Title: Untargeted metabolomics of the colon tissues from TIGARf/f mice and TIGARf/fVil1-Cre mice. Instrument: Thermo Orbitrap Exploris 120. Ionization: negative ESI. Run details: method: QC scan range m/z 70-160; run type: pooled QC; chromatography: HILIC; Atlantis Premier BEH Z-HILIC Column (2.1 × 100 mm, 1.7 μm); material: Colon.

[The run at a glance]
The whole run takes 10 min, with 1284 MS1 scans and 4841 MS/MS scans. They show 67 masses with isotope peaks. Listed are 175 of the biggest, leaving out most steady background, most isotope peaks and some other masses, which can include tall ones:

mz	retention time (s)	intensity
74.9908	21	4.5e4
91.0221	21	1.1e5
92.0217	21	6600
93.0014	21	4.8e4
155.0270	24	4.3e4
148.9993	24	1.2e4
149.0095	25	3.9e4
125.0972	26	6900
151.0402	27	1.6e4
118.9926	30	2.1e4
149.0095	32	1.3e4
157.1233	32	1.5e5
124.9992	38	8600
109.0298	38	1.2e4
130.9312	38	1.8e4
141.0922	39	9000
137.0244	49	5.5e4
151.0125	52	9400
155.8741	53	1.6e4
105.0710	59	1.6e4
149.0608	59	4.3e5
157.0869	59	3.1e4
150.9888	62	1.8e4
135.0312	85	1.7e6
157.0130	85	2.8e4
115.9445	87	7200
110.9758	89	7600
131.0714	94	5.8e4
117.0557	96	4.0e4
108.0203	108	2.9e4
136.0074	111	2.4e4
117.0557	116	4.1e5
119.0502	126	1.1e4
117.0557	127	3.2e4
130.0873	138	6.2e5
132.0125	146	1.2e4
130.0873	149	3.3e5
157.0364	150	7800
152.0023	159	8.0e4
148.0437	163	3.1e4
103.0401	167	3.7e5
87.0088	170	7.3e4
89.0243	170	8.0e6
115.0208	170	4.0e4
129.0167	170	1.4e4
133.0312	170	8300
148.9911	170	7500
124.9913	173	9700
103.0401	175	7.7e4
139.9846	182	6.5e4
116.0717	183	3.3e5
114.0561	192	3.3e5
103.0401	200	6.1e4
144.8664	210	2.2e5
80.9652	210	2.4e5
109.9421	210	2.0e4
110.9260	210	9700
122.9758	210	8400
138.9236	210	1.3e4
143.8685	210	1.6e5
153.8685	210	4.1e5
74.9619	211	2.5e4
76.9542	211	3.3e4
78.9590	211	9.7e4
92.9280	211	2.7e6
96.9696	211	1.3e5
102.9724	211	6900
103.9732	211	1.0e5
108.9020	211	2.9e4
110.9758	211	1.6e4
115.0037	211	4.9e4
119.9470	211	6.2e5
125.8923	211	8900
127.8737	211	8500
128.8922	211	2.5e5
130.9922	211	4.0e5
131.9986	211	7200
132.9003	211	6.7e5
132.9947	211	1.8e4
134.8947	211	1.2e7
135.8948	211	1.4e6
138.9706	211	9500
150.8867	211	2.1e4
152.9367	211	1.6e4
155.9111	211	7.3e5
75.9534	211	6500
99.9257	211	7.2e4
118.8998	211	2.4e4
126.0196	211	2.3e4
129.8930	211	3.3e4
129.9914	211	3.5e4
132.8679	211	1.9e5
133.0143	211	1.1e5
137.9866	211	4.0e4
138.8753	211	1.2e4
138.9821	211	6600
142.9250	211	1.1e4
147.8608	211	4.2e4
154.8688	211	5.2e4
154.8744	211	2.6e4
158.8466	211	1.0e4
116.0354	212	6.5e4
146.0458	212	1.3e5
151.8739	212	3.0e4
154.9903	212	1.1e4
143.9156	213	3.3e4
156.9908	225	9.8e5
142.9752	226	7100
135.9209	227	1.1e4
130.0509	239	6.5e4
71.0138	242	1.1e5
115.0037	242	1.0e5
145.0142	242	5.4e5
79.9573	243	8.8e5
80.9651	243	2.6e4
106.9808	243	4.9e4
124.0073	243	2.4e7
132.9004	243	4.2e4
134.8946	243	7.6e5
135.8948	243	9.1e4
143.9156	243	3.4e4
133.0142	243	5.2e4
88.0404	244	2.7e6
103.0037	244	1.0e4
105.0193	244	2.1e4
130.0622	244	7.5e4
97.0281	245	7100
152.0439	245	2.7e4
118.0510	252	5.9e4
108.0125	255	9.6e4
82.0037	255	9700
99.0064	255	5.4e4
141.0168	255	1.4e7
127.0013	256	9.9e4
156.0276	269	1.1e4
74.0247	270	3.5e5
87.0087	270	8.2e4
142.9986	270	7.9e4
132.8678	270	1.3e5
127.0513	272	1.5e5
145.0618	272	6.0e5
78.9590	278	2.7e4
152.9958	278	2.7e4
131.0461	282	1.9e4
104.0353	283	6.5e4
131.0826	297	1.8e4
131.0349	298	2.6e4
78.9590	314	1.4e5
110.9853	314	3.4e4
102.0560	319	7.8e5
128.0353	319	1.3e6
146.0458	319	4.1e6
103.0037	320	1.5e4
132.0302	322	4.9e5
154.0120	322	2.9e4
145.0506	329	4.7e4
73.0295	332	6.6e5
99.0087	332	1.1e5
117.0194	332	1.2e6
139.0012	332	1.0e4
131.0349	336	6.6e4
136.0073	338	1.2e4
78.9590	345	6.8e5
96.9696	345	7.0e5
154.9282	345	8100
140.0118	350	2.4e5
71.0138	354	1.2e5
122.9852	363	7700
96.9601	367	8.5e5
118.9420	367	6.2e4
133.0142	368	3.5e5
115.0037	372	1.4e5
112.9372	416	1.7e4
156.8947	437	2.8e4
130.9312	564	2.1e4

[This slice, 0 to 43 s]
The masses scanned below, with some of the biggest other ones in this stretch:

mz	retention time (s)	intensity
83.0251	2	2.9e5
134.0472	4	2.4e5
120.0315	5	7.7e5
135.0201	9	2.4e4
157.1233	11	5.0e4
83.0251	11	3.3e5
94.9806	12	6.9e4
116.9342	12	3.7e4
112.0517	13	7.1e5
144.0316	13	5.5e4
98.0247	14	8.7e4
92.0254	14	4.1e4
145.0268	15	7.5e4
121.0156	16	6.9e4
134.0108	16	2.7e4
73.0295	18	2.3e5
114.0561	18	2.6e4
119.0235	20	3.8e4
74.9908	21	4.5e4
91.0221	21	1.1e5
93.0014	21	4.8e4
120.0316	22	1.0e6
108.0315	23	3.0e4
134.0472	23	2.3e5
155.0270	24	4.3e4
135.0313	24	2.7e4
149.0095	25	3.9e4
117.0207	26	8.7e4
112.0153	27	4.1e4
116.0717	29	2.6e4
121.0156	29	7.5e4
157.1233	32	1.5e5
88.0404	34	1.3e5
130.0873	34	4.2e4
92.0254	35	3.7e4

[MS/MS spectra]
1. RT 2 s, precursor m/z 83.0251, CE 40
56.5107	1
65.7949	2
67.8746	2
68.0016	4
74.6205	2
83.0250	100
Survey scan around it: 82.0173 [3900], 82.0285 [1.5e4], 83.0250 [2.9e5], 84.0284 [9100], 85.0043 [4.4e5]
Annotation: Composition C3H3N2O-; not identified further. A better scan would help confirm this.

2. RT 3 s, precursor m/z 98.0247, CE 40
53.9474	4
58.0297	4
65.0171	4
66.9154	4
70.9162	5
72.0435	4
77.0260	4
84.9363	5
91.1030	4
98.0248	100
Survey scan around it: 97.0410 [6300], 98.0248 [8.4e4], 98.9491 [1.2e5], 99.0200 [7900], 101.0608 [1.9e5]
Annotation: Tentative composition C4H4NO2-.

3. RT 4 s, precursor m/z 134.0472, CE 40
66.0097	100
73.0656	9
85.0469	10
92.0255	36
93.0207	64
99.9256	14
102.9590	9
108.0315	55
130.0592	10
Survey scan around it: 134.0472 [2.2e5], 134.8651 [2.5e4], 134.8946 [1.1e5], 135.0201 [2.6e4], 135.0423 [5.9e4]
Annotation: Composition C5H4N5-; not identified further. (p = 1.00).
Fragment ions:
- 92.0255: C4H2N3- (loss of CH2N2)

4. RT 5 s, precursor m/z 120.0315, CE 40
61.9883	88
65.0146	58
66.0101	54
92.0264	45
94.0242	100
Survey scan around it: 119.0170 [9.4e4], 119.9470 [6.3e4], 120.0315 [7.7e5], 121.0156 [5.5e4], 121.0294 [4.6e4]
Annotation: Tentative composition C4H2N5-. Much of the strong signal is not assigned to this ion.

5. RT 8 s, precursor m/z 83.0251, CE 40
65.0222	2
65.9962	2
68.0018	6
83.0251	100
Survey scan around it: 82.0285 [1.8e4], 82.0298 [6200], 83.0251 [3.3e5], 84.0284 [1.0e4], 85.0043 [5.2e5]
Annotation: C3H3N2O-; most likely C3H4N2O as [M-H]-. No structure assigned. (p = 0.92).
Candidates for C3H4N2O [M-H]-, with the chance of each:
- Cyanoacetamide, N#CCC(N)=O, p=0.09
- 1,3-Dihydroimidazol-2-one, O=c1[nH]cc[nH]1, p=0.04
- something else, p=0.87
Fragment ions:
- 83.0251: C3H3N2O- (precursor)
- 68.0018: C2N2O-•

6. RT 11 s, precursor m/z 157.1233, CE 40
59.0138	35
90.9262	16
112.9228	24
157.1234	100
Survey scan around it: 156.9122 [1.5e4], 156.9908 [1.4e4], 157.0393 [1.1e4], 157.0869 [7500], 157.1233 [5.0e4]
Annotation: C9H17O2-; most likely C9H18O2 as [M-H]-. No structure assigned. The spectrum may be mixed.

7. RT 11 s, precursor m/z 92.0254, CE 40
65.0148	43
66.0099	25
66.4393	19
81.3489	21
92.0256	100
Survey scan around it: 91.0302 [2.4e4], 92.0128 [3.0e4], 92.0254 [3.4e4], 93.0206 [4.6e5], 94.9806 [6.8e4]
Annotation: C4H2N3-; most likely C4H3N3 as [M-H]-. No structure assigned. (p = 0.99).
Fragment ions:
- 92.0256: C4H2N3- (precursor)
- 65.0148: C3HN2- (loss of HCN)

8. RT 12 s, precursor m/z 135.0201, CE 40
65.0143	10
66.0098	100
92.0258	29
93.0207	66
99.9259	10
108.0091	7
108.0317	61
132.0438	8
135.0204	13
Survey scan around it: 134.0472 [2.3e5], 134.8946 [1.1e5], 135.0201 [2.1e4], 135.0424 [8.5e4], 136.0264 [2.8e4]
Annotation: Tentative composition C6H3N2O2-. The spectrum may be mixed.

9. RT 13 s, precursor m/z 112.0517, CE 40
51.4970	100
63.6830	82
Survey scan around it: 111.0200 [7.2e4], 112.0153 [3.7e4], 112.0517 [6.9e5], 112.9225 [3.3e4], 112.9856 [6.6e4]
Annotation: Composition C4H6N3O-; not identified further. A better scan would help confirm this. Much of the strong signal is not assigned to this ion.

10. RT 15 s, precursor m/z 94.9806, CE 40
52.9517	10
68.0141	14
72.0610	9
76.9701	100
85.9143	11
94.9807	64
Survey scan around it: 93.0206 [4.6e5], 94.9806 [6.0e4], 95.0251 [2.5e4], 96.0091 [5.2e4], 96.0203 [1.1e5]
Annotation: Reads as inorganic or metal-containing ion. (p = 0.65)

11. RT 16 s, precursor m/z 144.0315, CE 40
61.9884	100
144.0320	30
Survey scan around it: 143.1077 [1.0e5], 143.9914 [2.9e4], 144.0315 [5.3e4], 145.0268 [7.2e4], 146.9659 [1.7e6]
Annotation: Tentative composition C6H2N5-. Much of the strong signal is not assigned to this ion. The spectrum may be mixed.

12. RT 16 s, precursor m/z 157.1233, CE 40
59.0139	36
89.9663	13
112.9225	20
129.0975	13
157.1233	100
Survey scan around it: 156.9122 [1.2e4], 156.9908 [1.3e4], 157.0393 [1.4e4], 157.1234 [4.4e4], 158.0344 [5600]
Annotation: C9H17O2-; most likely C9H18O2 as [M-H]-. No structure assigned. The spectrum may be mixed.

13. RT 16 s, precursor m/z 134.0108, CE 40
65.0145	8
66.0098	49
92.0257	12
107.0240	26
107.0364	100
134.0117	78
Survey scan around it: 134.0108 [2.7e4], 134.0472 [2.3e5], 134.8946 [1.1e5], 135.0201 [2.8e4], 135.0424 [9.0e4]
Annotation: Unassigned. The spectrum may be mixed.

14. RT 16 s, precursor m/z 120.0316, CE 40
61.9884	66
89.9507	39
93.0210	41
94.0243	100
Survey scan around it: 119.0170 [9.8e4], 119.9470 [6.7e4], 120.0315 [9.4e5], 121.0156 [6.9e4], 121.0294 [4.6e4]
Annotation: Tentative composition C4H2N5-. A better scan would help confirm this. Much of the strong signal is not assigned to this ion.

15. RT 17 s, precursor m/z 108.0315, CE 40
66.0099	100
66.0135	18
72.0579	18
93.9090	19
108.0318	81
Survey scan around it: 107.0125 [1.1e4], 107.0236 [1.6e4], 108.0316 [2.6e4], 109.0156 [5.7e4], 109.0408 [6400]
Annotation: C3H2N5-; most likely C3H3N5 as [M-H]-. No structure assigned. (p = 0.89)

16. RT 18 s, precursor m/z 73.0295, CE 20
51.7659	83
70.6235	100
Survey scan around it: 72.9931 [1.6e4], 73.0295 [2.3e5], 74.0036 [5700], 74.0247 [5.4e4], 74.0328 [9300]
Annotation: Tentative composition C3H5O2-. Possibly formed in the source. Much of the strong signal is not assigned to this ion.

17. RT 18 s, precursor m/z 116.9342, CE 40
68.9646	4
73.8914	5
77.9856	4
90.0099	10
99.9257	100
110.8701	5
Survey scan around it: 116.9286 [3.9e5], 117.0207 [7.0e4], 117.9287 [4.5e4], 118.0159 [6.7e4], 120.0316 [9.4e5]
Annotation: Reads as inorganic or metal-containing ion. (p = 0.65) The spectrum may be mixed.

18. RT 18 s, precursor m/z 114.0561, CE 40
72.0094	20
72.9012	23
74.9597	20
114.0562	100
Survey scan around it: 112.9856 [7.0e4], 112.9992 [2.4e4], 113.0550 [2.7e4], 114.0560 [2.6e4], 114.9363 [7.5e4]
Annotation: C5H8NO2-; most likely C5H9NO2 as [M-H]-. No structure assigned.

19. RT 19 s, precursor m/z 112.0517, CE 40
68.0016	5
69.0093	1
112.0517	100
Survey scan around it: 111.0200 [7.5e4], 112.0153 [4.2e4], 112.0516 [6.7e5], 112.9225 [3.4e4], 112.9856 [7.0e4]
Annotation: C4H6N3O-; most likely C4H7N3O as [M-H]-. No structure assigned. (p = 0.99).
Candidates for C4H7N3O [M-H]-, with the chance of each:
- 3-cyano-1,1-dimethylurea, CN(C)C(=O)NC#N, p=0.19
- Creatinine, CN1CC(=O)NC1=N, p=0.13
- something else, p=0.68
Fragment ions:
- 112.0517: C4H6N3O- (precursor)
- 69.0093: C2HN2O- (loss of C2H5N)
- 68.0016: C2N2O-•

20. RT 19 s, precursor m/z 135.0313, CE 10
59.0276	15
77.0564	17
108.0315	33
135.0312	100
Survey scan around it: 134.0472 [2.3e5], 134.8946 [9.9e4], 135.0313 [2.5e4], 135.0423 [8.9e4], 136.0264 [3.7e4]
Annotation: Composition C5H3N4O-; not identified further. A better scan would help confirm this. The spectrum may be mixed.

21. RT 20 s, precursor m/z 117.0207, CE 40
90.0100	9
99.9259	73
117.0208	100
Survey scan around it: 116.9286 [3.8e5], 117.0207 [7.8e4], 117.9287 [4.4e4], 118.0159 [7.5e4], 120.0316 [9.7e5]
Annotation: Reads as inorganic or metal-containing ion. (p = 0.80) The spectrum may be mixed.

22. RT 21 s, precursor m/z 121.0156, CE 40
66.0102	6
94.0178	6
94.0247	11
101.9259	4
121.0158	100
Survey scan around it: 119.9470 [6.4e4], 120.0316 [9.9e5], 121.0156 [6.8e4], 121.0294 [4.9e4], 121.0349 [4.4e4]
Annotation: Tentative composition C4HN4O-. A better scan would help confirm this. The spectrum may be mixed.

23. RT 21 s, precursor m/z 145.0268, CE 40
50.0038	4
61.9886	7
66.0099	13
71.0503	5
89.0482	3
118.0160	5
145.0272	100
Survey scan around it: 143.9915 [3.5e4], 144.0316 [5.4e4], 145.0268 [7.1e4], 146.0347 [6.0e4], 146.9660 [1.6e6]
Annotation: Composition C5HN6-; not identified further.

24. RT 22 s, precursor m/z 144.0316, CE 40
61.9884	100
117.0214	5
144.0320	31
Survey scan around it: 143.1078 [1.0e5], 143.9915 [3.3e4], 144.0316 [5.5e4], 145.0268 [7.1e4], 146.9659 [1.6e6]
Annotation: Tentative composition C6H2N5-. Much of the strong signal is not assigned to this ion. The spectrum may be mixed.

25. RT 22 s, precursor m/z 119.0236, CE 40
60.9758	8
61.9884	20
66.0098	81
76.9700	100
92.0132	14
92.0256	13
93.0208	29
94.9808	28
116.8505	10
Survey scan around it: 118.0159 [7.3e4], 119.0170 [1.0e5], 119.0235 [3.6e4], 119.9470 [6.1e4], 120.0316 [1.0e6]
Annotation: Unassigned. The spectrum may be mixed.

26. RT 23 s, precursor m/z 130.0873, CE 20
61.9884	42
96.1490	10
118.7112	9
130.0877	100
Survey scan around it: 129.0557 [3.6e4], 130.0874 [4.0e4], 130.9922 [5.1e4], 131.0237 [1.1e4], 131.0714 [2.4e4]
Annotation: Tentative composition C6H12NO2-. A better scan would help confirm this.

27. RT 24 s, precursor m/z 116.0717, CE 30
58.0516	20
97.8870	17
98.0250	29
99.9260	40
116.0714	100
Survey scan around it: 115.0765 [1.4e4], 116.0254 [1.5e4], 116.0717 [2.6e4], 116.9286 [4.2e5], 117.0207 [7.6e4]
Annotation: Tentative composition C5H10NO2-. The spectrum may be mixed.

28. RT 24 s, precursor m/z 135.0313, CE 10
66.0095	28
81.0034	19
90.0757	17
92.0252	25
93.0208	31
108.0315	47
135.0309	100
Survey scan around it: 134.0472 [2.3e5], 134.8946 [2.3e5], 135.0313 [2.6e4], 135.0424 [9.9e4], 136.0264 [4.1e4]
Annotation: Composition C5H3N4O-; not identified further. (p = 1.00) The spectrum may be mixed.
Fragment ions:
- 135.0309: C5H3N4O- (precursor)
- 92.0252: C4H2N3- (loss of HNCO)

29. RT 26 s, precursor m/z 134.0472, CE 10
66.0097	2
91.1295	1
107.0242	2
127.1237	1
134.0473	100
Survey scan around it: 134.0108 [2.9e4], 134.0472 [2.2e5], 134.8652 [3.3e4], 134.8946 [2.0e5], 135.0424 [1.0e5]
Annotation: Composition C5H4N5-; not identified further. (p = 0.99)

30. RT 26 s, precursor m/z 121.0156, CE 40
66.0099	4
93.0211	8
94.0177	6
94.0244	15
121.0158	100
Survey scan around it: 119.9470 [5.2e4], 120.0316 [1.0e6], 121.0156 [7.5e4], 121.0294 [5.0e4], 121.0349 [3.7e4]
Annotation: Tentative composition C4HN4O-. The spectrum may be mixed.

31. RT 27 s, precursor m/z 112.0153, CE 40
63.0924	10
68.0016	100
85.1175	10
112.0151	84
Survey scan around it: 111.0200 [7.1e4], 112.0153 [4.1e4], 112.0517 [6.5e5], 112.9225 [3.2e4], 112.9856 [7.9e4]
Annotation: C3H2N3O2-; most likely C3H3N3O2 as [M-H]-. No structure assigned. (p = 0.72) The spectrum may be mixed.
Candidates for C3H3N3O2 [M-H]-, with the chance of each:
- Nitroimidazole, O=[N+]([O-])c1ncc[nH]1, p=0.26
- 5-nitro-1H-imidazole, O=[N+]([O-])c1cnc[nH]1, p=0.03
- something else, p=0.71
Fragment ions:
- 112.0151: C3H2N3O2- (precursor)
- 68.0016: C2N2O-•

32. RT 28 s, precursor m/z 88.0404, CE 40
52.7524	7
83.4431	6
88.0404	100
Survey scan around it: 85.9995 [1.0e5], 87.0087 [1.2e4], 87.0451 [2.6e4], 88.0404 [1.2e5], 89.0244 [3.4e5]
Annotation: Tentative composition C3H6NO2-. Possibly formed in the source.

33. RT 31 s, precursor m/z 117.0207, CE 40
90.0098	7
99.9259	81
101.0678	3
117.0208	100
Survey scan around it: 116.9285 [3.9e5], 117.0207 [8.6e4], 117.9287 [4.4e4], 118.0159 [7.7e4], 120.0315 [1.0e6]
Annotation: Reads as inorganic or metal-containing ion. A better scan would help confirm this. (p = 0.78) The spectrum may be mixed.

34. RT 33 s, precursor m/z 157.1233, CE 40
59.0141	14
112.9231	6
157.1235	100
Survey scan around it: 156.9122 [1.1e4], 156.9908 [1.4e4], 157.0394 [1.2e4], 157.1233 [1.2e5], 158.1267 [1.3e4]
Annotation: C9H17O2-; most likely C9H18O2 as [M-H]-. No structure assigned. (p = 0.98).
Candidates for C9H18O2 [M-H]-, with the chance of each:
- 3-ethyl-3,4-dimethylpentanoic acid, CCC(C)(CC(=O)O)C(C)C, p=0.04
- 3,5,5-trimethyl-hexanoic acid, CC(CC(=O)O)CC(C)(C)C, p=0.04
- Heptyl acetate, CCCCCCCOC(C)=O, p=0.04
- something else, p=0.88
Fragment ions:
- 157.1235: C9H17O2- (precursor)
- 59.0141: C2H3O2- (loss of C7H14)

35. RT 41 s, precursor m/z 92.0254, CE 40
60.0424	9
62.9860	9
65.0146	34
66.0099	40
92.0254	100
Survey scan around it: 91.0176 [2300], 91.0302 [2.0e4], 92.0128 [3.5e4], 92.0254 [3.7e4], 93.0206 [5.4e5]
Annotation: C4H2N3-; most likely C4H3N3 as [M-H]-. No structure assigned. (p = 0.90).
Fragment ions:
- 92.0254: C4H2N3- (precursor)
- 65.0146: C3HN2- (loss of HCN)

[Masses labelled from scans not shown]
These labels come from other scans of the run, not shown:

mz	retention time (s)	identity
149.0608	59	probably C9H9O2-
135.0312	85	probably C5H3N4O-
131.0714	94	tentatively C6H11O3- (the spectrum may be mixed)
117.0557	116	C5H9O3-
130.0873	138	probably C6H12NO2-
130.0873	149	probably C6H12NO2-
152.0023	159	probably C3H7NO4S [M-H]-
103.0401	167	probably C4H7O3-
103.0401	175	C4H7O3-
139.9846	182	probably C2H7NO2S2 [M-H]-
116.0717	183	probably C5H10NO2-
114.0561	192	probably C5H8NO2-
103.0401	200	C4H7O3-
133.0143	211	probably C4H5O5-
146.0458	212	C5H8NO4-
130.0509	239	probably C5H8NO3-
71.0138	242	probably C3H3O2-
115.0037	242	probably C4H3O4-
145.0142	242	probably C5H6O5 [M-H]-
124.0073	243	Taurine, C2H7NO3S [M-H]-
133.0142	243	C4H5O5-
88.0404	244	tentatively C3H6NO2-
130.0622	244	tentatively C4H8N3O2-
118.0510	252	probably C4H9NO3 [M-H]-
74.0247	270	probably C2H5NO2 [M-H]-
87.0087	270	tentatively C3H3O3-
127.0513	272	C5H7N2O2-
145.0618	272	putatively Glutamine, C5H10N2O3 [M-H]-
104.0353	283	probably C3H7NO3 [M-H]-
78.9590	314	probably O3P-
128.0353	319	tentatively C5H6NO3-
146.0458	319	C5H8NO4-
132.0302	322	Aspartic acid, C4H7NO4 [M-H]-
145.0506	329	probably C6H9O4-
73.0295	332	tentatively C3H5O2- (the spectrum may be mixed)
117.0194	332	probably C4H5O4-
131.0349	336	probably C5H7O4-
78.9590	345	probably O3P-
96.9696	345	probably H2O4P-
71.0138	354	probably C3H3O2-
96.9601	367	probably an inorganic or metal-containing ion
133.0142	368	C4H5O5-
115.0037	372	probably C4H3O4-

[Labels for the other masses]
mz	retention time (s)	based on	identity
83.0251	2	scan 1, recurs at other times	probably C3H3N2O- (perhaps background, or a peak's tail)
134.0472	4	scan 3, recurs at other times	C5H4N5- (perhaps background, or a peak's tail)
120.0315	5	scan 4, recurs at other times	tentatively C4H2N5- (the spectrum may be mixed) (perhaps background, or a peak's tail)
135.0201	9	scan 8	tentatively C6H3N2O2- (the spectrum may be mixed)
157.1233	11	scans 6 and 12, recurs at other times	probably C9H18O2 [M-H]- (the spectrum may be mixed) (perhaps background, or a peak's tail)
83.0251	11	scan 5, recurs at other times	probably C3H4N2O [M-H]- (perhaps background, or a peak's tail)
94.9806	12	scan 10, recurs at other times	probably an inorganic or metal-containing ion (perhaps background, or a peak's tail)
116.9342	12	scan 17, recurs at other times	probably an inorganic or metal-containing ion (perhaps background, or a peak's tail)
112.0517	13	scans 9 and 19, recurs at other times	probably C4H7N3O [M-H]- (perhaps background, or a peak's tail)
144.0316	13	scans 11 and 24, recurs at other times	tentatively C6H2N5- (the spectrum may be mixed) (perhaps background, or a peak's tail)
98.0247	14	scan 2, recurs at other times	tentatively C4H4NO2- (perhaps background, or a peak's tail)
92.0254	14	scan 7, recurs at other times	probably C4H3N3 [M-H]- (perhaps background, or a peak's tail)
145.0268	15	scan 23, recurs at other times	probably C5HN6- (perhaps background, or a peak's tail)
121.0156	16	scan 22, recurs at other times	tentatively C4HN4O- (the spectrum may be mixed) (perhaps background, or a peak's tail)
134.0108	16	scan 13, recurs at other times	unknown (perhaps background, or a peak's tail)
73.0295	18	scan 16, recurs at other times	tentatively C3H5O2- (the spectrum may be mixed) (perhaps background, or a peak's tail)
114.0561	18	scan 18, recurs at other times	probably C5H9NO2 [M-H]- (perhaps background, or a peak's tail)
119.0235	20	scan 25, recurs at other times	unknown (perhaps background, or a peak's tail)
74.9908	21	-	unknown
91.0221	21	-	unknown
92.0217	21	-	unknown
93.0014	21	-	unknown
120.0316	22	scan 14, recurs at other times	tentatively C4H2N5- (the spectrum may be mixed) (perhaps background, or a peak's tail)
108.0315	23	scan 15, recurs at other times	probably C3H3N5 [M-H]- (perhaps background, or a peak's tail)
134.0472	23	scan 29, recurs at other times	C5H4N5- (perhaps background, or a peak's tail)
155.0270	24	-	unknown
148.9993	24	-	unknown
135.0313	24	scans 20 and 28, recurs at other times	probably C5H3N4O- (the spectrum may be mixed) (perhaps background, or a peak's tail)
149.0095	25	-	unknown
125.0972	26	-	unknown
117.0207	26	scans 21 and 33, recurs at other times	probably an inorganic or metal-containing ion (perhaps background, or a peak's tail)
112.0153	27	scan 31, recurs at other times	probably C3H3N3O2 [M-H]- (the spectrum may be mixed) (perhaps background, or a peak's tail)
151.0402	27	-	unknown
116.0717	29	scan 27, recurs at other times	tentatively C5H10NO2- (the spectrum may be mixed) (perhaps background, or a peak's tail)
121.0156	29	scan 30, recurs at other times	tentatively C4HN4O- (the spectrum may be mixed) (perhaps background, or a peak's tail)
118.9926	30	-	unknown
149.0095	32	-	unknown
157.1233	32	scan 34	probably C9H18O2 [M-H]-
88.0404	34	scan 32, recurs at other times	tentatively C3H6NO2- (perhaps background, or a peak's tail)
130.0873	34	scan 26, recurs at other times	tentatively C6H12NO2- (perhaps background, or a peak's tail)
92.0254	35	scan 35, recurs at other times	probably C4H3N3 [M-H]- (perhaps background, or a peak's tail)
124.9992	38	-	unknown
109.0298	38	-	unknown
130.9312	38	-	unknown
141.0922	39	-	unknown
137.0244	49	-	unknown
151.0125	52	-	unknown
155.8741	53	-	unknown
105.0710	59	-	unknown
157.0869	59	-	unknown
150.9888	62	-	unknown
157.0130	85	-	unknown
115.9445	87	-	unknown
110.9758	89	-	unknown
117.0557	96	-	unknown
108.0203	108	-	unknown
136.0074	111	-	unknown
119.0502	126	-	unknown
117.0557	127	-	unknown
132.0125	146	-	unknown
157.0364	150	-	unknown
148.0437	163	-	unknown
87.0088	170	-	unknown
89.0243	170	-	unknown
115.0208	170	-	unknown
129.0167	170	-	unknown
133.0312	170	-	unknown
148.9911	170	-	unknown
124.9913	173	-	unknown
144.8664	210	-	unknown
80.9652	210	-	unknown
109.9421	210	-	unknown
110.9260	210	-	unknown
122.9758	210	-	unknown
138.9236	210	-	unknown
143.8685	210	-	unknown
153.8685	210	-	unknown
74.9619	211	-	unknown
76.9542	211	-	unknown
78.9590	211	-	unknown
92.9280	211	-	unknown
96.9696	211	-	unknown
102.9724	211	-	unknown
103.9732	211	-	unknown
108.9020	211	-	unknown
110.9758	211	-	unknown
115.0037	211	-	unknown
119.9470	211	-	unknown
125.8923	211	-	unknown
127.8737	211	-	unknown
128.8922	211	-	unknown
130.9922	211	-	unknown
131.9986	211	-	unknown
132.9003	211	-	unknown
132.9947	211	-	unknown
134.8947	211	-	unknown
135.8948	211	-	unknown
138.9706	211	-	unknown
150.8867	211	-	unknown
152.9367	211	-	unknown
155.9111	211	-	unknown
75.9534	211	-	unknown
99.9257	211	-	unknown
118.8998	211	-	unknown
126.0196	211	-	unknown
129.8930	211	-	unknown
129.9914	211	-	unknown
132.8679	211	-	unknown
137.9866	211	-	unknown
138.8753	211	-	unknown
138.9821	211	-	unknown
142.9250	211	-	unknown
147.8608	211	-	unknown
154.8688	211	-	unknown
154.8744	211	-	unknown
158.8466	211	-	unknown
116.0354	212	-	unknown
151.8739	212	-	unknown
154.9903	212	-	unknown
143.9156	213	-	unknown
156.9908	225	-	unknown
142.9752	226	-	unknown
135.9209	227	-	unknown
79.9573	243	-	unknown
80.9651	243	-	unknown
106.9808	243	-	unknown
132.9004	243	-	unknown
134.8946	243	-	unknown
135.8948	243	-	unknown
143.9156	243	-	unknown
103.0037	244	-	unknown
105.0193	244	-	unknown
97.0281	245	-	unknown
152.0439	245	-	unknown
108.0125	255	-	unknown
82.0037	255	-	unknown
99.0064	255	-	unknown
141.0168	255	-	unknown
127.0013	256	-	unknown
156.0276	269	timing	probably [M-H+CH3COONa]- of the molecule that gives 74.0247 (C2H5NO2)
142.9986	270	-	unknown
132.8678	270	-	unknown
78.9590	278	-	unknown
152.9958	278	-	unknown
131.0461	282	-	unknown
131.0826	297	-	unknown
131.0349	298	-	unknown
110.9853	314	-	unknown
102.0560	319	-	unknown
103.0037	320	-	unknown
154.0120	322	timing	probably [M+Na-2H]- of the molecule that gives 132.0302 (Aspartic acid)
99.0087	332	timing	probably [M-H-H2O]- of the molecule that gives 117.0194 (C4H6O4)
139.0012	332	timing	probably [M+Na-2H]- of the molecule that gives 117.0194 (C4H6O4)
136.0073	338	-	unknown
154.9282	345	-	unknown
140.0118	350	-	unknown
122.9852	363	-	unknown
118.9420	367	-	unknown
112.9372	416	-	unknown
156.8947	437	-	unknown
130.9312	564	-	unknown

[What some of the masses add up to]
- At 270 s, 2 masses probably come from one molecule, C2H5NO2: 74.0247 [M-H]- and 156.0276 [M-H+CH3COONa]-.
- At 322 s, 2 masses probably come from one molecule, Aspartic acid (C4H7NO4): 132.0302 [M-H]- and 154.0120 [M+Na-2H]-.
- At 332 s, 3 masses probably come from one molecule, C4H6O4: 117.0194 [M-H]-, 139.0012 [M+Na-2H]- and 99.0087 [M-H-H2O]-.